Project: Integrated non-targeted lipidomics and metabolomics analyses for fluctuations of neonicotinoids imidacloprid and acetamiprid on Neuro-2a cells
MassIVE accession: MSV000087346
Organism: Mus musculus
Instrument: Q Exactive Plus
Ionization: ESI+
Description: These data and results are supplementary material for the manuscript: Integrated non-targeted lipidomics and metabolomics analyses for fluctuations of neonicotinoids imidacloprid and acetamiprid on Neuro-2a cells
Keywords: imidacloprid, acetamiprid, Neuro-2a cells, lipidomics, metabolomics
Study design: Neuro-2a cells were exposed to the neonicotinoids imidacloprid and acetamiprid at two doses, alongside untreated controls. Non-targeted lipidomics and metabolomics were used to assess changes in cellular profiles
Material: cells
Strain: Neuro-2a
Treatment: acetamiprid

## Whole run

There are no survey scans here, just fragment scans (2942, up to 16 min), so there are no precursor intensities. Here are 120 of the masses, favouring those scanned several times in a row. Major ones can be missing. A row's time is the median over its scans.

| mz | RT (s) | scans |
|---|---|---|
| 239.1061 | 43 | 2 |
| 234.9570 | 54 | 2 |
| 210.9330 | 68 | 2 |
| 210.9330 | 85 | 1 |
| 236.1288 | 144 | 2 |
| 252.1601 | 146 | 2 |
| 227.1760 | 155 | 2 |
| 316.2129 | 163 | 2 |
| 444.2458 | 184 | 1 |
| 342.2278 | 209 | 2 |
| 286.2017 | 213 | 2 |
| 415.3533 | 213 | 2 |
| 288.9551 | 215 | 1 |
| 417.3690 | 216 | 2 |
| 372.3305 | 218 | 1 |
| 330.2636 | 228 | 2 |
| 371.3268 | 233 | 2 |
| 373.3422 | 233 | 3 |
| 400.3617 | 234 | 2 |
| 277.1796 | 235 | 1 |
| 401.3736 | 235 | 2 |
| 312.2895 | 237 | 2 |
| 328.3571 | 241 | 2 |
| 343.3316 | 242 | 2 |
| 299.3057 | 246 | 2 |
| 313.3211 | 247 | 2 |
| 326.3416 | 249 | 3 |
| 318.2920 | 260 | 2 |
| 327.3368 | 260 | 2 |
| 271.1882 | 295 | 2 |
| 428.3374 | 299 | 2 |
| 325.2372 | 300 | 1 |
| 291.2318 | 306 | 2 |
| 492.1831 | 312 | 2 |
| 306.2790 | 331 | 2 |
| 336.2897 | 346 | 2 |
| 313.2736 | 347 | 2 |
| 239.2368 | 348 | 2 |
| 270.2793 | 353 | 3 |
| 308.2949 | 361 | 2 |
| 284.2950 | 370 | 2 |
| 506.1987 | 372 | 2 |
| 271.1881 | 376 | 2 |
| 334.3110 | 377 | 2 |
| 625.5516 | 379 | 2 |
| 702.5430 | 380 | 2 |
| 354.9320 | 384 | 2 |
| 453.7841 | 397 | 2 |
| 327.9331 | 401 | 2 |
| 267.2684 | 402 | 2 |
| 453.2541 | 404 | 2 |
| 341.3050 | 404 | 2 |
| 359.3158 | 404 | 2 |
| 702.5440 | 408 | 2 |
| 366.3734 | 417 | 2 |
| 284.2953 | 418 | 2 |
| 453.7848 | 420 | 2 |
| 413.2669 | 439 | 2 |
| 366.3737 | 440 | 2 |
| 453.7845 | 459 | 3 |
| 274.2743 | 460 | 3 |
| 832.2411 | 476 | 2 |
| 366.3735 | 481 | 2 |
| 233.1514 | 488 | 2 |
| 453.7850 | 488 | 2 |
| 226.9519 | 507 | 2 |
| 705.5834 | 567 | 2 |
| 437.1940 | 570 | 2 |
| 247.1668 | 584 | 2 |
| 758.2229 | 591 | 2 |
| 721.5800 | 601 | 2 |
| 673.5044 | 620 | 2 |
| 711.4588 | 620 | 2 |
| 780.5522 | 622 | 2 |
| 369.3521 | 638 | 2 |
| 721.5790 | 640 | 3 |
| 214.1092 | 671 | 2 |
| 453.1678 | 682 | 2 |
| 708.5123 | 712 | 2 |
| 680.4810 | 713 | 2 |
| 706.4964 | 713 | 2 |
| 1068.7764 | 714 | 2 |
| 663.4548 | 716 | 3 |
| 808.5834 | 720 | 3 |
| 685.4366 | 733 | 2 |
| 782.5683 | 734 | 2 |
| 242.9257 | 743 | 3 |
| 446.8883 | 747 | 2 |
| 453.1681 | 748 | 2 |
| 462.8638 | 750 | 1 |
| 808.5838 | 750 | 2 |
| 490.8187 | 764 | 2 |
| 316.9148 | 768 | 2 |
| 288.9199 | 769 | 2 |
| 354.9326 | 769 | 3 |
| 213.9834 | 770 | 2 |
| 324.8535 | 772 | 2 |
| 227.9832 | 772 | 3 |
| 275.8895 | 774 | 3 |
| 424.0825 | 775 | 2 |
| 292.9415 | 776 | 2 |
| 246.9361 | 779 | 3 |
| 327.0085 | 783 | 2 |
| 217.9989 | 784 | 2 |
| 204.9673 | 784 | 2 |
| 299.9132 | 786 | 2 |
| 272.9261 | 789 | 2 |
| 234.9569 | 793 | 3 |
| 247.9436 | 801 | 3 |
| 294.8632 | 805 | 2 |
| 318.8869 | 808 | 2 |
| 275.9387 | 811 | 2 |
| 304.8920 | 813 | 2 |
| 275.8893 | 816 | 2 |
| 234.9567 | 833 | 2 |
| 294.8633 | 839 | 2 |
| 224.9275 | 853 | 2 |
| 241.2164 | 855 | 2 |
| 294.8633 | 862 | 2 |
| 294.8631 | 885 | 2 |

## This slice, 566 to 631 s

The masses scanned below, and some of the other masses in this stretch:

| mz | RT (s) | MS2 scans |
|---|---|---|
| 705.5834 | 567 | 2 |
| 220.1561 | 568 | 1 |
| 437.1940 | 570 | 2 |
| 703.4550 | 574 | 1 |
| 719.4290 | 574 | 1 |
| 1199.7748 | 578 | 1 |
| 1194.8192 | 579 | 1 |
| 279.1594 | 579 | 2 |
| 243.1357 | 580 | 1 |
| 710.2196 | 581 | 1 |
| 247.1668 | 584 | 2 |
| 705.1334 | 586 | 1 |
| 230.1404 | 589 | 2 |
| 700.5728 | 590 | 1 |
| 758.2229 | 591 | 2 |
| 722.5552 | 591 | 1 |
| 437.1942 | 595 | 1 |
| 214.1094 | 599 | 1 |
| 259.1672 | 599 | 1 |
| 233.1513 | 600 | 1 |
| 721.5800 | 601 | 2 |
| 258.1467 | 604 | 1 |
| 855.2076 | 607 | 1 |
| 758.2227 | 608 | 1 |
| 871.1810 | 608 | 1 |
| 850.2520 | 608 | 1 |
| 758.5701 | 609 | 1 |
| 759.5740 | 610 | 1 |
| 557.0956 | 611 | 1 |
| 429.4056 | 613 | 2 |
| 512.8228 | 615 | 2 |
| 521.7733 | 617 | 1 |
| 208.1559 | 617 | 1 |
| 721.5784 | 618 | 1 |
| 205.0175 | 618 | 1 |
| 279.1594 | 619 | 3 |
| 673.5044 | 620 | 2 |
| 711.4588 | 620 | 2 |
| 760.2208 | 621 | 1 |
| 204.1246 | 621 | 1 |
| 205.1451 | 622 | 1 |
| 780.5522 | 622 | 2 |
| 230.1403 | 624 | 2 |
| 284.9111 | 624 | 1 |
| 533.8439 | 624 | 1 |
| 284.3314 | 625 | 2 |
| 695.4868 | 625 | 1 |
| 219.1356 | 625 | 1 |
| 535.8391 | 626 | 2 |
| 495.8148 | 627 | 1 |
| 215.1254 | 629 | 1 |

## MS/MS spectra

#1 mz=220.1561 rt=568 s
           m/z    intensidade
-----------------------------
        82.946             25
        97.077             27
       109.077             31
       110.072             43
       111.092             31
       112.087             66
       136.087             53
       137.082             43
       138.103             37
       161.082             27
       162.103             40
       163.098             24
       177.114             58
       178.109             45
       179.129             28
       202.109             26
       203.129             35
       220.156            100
Ion formula probably C11H18N5+.
Peaks:
  97.077 = C5H9N2+
  109.077 = C6H9N2+
  110.072 = C5H8N3+
  111.092 = C6H11N2+
  112.087 = C5H10N3+
  136.087 = C7H10N3+
  137.082 = C6H9N4+
  138.103 = C7H12N3+
  161.082 = C8H9N4+
  162.103 = C9H12N3+
  163.098 = C8H11N4+
  178.109 = C8H12N5+
  179.129 = C9H15N4+
  203.129 = C11H15N4+
  220.156 = C11H18N5+ (precursor)

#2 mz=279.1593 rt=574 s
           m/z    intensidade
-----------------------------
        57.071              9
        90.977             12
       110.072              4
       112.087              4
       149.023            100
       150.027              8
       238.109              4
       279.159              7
Likely formula C16H22O4 ([M+H]+, ion C16H23O4+). Class: Benzene and substituted derivatives.
Structure candidates for C16H22O4 [M+H]+, most likely first:
  Dibutyl phthalate, CCCCOC(=O)c1ccccc1C(=O)OCCCC 7%
  Octyl hydrogen phthalate, CCCCCCCCOC(=O)c1ccccc1C(=O)O 5%
  O=C1CCC2(CC1)OOC1(O2)C2CC3CC(C2)CC1C3 4%
  Diisobutyl phthalate, CC(C)COC(=O)c1ccccc1C(=O)OCC(C)C 3%
  not listed 81%
Peaks:
  57.071 = C4H9+
  149.023 = C8H5O3+
  279.159 = C16H23O4+ (precursor)

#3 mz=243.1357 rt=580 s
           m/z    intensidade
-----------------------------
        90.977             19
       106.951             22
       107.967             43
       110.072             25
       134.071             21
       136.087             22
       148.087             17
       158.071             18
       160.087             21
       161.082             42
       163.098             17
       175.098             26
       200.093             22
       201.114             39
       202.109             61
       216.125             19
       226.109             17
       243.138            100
Mass differences fit NH3 to 226.109, HCN to 216.125. Small ions: 158.071 C9H8N3+, 148.087 C8H10N3+, 136.087 C7H10N3+, 134.071 C7H8N3+, 110.072 C5H8N3+. Formula: undetermined. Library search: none.

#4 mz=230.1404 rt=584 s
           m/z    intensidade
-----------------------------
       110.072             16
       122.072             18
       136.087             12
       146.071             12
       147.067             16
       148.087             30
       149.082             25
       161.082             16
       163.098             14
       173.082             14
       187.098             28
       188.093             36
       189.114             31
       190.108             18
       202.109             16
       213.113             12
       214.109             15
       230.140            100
Ion formula probably C12H16N5+. A better scan would help confirm this.
Peaks:
  110.072 = C5H8N3+
  122.072 = C6H8N3+
  136.087 = C7H10N3+
  146.071 = C8H8N3+
  147.067 = C7H7N4+
  148.087 = C8H10N3+
  149.082 = C7H9N4+
  161.082 = C8H9N4+
  163.098 = C8H11N4+
  173.082 = C9H9N4+
  187.098 = C10H11N4+
  188.093 = C9H10N5+
  189.114 = C10H13N4+
  202.109 = C10H12N5+
  213.113 = C12H13N4+
  214.109 = C11H12N5+
  230.140 = C12H16N5+ (precursor)

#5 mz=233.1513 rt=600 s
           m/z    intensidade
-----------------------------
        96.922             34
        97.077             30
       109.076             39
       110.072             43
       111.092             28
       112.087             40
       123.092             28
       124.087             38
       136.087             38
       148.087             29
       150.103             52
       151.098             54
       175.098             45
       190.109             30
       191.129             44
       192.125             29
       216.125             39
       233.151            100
Ion formula probably C11H17N6+. This spectrum alone may not be enough to confirm it.
Peaks:
  97.077 = C5H9N2+
  109.076 = C6H9N2+
  110.072 = C5H8N3+
  111.092 = C6H11N2+
  112.087 = C5H10N3+
  123.092 = C7H11N2+
  124.087 = C6H10N3+
  136.087 = C7H10N3+
  148.087 = C8H10N3+
  150.103 = C8H12N3+
  151.098 = C7H11N4+
  175.098 = C9H11N4+
  190.109 = C9H12N5+
  191.129 = C10H15N4+
  192.125 = C9H14N5+
  216.125 = C11H14N5+
  233.151 = C11H17N6+ (precursor)

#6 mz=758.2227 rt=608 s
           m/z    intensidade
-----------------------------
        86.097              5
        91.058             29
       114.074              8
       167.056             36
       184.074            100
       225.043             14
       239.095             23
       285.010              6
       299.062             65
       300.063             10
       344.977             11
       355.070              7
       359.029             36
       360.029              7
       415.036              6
Reads as siloxane background ion.

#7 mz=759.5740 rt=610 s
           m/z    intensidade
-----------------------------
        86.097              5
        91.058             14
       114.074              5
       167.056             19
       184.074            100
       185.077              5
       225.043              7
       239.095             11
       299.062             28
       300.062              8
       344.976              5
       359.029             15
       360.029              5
Likely the lipid PC 34:2 (C42H80NO8P, [M+H]+). What was isolated is the M+1 isotope of that ion.

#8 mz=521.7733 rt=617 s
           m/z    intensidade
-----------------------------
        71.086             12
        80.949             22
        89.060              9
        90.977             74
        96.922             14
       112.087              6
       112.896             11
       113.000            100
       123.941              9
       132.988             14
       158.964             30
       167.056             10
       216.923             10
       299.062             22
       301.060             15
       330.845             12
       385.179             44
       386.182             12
Small ions: 112.087 C5H10N3+, 89.060 C4H9O2+, 71.086 C5H11+. Formula: undetermined. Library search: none.

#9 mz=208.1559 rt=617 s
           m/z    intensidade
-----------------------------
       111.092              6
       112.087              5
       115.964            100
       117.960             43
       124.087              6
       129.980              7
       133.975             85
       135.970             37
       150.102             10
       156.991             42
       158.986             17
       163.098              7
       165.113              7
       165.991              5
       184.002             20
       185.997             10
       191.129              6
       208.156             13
Ion formula probably C10H18N5+. This spectrum alone may not be enough to confirm it. Much of the strong signal is not assigned to this ion.

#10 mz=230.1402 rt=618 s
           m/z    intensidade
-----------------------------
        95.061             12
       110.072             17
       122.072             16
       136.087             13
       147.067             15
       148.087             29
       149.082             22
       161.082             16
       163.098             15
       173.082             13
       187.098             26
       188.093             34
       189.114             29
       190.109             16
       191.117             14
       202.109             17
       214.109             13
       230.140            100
Ion formula probably C12H16N5+.
Peaks:
  95.061 = C5H7N2+
  110.072 = C5H8N3+
  122.072 = C6H8N3+
  136.087 = C7H10N3+
  147.067 = C7H7N4+
  148.087 = C8H10N3+
  149.082 = C7H9N4+
  161.082 = C8H9N4+
  163.098 = C8H11N4+
  173.082 = C9H9N4+
  187.098 = C10H11N4+
  188.093 = C9H10N5+
  189.114 = C10H13N4+
  190.109 = C9H12N5+
  191.117 = C9H13N5+•
  202.109 = C10H12N5+
  214.109 = C11H12N5+
  230.140 = C12H16N5+ (precursor)

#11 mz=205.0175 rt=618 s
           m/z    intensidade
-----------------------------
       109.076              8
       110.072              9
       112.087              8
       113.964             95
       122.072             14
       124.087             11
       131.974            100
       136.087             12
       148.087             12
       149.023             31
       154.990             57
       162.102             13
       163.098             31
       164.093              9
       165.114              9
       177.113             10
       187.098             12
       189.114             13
Reads as iron adduct ion (FeC7H9N4+).

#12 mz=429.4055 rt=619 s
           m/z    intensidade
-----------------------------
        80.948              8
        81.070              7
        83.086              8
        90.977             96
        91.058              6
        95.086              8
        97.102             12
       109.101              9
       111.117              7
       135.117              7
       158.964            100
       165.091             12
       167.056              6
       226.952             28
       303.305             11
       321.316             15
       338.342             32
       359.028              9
Mass differences fit C3H9NO2 to 338.342. Small ions: 135.117 C10H15+, 111.117 C8H15+, 109.101 C8H13+, 97.102 C7H13+, 95.086 C7H11+, 83.086 C6H11+, 81.070 C6H9+. Formula: undetermined. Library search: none.

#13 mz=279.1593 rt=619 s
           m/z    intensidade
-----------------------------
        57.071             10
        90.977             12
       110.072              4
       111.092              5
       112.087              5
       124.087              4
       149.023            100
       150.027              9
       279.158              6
Likely formula C16H22O4 ([M+H]+, ion C16H23O4+). Class: Benzene and substituted derivatives.
Structure candidates for C16H22O4 [M+H]+, most likely first:
  Diisobutyl phthalate, CC(C)COC(=O)c1ccccc1C(=O)OCC(C)C 10%
  Octyl hydrogen phthalate, CCCCCCCCOC(=O)c1ccccc1C(=O)O 8%
  MEHP, CCCCC(CC)COC(=O)c1ccccc1C(=O)O 4%
  Dibutyl phthalate, CCCCOC(=O)c1ccccc1C(=O)OCCCC 4%
  not listed 74%
Peaks:
  57.071 = C4H9+
  149.023 = C8H5O3+
  279.158 = C16H23O4+ (precursor)

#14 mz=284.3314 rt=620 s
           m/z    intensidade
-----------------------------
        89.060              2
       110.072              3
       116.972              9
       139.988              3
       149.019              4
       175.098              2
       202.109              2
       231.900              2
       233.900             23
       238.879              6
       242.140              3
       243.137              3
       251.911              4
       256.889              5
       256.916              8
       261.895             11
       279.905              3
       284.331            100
Formula: undetermined. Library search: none.

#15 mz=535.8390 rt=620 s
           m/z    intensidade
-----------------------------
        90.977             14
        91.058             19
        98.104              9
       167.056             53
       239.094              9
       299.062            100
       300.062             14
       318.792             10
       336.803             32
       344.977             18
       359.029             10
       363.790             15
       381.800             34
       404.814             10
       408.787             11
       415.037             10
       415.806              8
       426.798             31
Reads as inorganic or metal-containing ion.

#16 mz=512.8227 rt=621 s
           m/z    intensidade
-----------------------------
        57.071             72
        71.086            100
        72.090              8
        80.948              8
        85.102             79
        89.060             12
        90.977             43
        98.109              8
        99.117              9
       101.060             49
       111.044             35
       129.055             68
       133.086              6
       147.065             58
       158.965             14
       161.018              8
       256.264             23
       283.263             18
Small ions: 111.044 C6H7O2+, 101.060 C5H9O2+, 99.117 C7H15+, 89.060 C4H9O2+, 85.102 C6H13+, 71.086 C5H11+, 57.071 C4H9+. Formula: undetermined. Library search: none.

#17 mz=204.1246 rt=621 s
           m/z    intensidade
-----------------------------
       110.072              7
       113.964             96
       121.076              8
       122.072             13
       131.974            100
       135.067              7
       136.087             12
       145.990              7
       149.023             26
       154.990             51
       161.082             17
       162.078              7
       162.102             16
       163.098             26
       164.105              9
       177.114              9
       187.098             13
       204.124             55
Ion formula probably C10H14N5+. This spectrum alone may not be enough to confirm it. Much of the strong signal is not assigned to this ion.

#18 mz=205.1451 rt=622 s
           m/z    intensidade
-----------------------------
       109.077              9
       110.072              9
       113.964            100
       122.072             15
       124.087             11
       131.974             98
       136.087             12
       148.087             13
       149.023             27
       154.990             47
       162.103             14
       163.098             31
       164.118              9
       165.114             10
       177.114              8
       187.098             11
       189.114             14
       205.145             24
Mass differences fit C3H6 to 163.098. Small ions: 164.118 C9H14N3+, 162.103 C9H12N3+, 148.087 C8H10N3+, 136.087 C7H10N3+, 124.087 C6H10N3+, 122.072 C6H8N3+, 110.072 C5H8N3+, 109.077 C6H9N2+. Formula: undetermined. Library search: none.

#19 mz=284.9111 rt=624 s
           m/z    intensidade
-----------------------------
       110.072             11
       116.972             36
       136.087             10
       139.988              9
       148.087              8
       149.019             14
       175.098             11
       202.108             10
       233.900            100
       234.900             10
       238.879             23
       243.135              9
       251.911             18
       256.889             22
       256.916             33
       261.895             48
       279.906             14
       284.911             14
Mass differences fit CO to 256.916. Formula: undetermined. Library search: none.

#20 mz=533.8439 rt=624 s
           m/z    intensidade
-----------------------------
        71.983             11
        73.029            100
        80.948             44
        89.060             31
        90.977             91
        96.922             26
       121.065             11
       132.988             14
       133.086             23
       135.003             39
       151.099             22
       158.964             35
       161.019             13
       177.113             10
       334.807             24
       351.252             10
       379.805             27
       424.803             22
Reads as inorganic or metal-containing ion.

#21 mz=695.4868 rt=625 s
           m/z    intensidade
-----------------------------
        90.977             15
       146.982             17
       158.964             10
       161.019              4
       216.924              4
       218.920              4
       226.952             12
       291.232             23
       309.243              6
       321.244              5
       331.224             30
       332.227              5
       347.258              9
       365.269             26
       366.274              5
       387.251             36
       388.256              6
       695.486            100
[M+Na]+ of C41H68O7; a weak lead is CCCCCc1cc(C)c(CCCCCCCCC(=O)OCC(CO)OC(=O)CCCCCCCCc2oc(CCCCC)cc2C)o1 or something close to it.
Structure candidates for C41H68O7 [M+Na]+, most likely first:
  CCCCCc1cc(C)c(CCCCCCCCC(=O)OCC(CO)OC(=O)CCCCCCCCc2oc(CCCCC)cc2C)o1 39%
  CCCCCc1cc(C)c(CCCCCCCCC(=O)OCC(CO)OC(=O)CCCCCCCCCCc2oc(CCC)cc2C)o1 17%
  CCCCCc1cc(C)c(CCCCCCCCC(=O)OC(CO)COC(=O)CCCCCCCCCCc2oc(CCC)cc2C)o1 6%
  not listed 38%
Peaks:
  291.232 = C19H31O2+
  309.243 = C19H33O3+
  321.244 = C20H33O3+
  331.224 = C19H32NaO3+
  365.269 = C22H37O4+
  387.251 = C22H36NaO4+
  695.486 = C41H68NaO7+ (precursor)

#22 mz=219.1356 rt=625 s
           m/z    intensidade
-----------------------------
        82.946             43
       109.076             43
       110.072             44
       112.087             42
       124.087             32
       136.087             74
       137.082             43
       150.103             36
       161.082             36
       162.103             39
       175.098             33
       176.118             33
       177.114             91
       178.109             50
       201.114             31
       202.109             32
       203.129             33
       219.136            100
Ion formula probably C10H15N6+. A better scan would help confirm this.
Peaks:
  109.076 = C6H9N2+
  110.072 = C5H8N3+
  112.087 = C5H10N3+
  124.087 = C6H10N3+
  136.087 = C7H10N3+
  137.082 = C6H9N4+
  150.103 = C8H12N3+
  161.082 = C8H9N4+
  162.103 = C9H12N3+
  175.098 = C9H11N4+
  178.109 = C8H12N5+
  202.109 = C10H12N5+
  219.136 = C10H15N6+ (precursor)

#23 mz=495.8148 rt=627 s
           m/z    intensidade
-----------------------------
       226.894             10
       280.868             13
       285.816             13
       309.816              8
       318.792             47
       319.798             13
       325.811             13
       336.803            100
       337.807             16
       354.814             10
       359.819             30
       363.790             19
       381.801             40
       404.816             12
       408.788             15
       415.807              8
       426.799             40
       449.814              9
Reads as inorganic or metal-containing ion.

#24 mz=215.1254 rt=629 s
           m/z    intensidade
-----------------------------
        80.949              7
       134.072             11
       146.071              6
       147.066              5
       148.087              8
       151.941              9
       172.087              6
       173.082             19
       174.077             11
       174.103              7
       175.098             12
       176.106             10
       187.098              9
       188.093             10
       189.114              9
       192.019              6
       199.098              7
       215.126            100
Small ions: 148.087 C8H10N3+, 134.072 C7H8N3+. Formula: undetermined. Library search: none.

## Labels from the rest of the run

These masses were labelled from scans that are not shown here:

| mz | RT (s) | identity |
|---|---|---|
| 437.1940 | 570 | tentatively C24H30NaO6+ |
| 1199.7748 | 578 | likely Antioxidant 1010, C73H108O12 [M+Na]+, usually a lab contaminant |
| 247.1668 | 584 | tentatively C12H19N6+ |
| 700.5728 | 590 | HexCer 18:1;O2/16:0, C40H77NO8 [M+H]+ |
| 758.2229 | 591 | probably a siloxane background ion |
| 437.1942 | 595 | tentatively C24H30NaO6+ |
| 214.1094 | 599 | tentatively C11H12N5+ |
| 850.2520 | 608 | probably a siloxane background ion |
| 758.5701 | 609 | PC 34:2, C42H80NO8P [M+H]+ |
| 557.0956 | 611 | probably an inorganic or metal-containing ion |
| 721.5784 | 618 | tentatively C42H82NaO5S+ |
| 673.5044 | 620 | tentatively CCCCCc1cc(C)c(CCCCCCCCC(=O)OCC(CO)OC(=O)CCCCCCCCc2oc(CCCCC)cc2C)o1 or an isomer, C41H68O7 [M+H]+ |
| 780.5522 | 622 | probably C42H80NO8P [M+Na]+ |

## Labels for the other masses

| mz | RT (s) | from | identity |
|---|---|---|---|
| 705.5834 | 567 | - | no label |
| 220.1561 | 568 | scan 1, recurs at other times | tentatively C11H18N5+ (perhaps background, or a peak's tail) |
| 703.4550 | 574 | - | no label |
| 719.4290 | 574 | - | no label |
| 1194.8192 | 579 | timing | probably [M+NH4]+ of the molecule that gives 1199.7748 (likely Antioxidant 1010), usually a lab contaminant |
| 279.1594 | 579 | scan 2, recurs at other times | probably C16H22O4 [M+H]+ (perhaps background, or a peak's tail) |
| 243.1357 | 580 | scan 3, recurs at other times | no label (perhaps background, or a peak's tail) |
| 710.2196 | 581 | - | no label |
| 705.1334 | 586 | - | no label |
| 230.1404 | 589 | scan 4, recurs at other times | tentatively C12H16N5+ (perhaps background, or a peak's tail) |
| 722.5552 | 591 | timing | probably [M+Na]+ of the molecule that gives 700.5728 (HexCer 18:1;O2/16:0) |
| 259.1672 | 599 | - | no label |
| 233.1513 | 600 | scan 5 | tentatively C11H17N6+ |
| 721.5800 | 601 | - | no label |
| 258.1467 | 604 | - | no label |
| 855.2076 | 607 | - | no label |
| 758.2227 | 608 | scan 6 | probably a siloxane background ion |
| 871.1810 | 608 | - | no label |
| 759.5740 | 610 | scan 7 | perhaps an isotope peak of C42H81NO8P+ |
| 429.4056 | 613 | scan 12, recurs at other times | no label (perhaps background, or a peak's tail) |
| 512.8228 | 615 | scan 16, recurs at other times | no label (perhaps background, or a peak's tail) |
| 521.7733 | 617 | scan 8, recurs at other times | no label (perhaps background, or a peak's tail) |
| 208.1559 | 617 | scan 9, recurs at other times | tentatively C10H18N5+ (the spectrum may be mixed) (perhaps background, or a peak's tail) |
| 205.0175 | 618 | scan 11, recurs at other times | probably an iron adduct ion (perhaps background, or a peak's tail) |
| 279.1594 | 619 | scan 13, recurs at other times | probably C16H22O4 [M+H]+ (perhaps background, or a peak's tail) |
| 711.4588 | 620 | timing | probably [M+K]+ of the molecule that gives 673.5044 (C41H68O7) |
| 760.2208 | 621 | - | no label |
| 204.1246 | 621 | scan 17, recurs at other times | tentatively C10H14N5+ (the spectrum may be mixed) (perhaps background, or a peak's tail) |
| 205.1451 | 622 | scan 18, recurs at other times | no label (perhaps background, or a peak's tail) |
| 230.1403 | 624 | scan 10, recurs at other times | tentatively C12H16N5+ (perhaps background, or a peak's tail) |
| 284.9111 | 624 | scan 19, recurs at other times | no label (perhaps background, or a peak's tail) |
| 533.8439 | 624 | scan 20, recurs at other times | probably an inorganic or metal-containing ion (perhaps background, or a peak's tail) |
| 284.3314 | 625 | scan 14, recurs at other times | no label (perhaps background, or a peak's tail) |
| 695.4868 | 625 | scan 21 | tentatively CCCCCc1cc(C)c(CCCCCCCCC(=O)OCC(CO)OC(=O)CCCCCCCCc2oc(CCCCC)cc2C)o1 or an isomer, C41H68O7 [M+Na]+ |
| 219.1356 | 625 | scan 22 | tentatively C10H15N6+ |
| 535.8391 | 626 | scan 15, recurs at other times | probably an inorganic or metal-containing ion (perhaps background, or a peak's tail) |
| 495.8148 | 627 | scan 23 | probably an inorganic or metal-containing ion |
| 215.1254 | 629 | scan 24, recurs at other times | no label (perhaps background, or a peak's tail) |

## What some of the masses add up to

- At 578 s, 2 masses probably come from one molecule, likely Antioxidant 1010 (C73H108O12), usually a lab contaminant: 1199.7748 [M+Na]+ and 1194.8192 [M+NH4]+.
- At 590 s, 2 masses probably come from one molecule, HexCer 18:1;O2/16:0 (C40H77NO8): 700.5728 [M+H]+ and 722.5552 [M+Na]+.
- At 620 s, 2 masses probably come from one molecule, tentatively CCCCCc1cc(C)c(CCCCCCCCC(=O)OCC(CO)OC(=O)CCCCCCCCc2oc(CCCCC)cc2C)o1 or an isomer (C41H68O7): 673.5044 [M+H]+ and 711.4588 [M+K]+.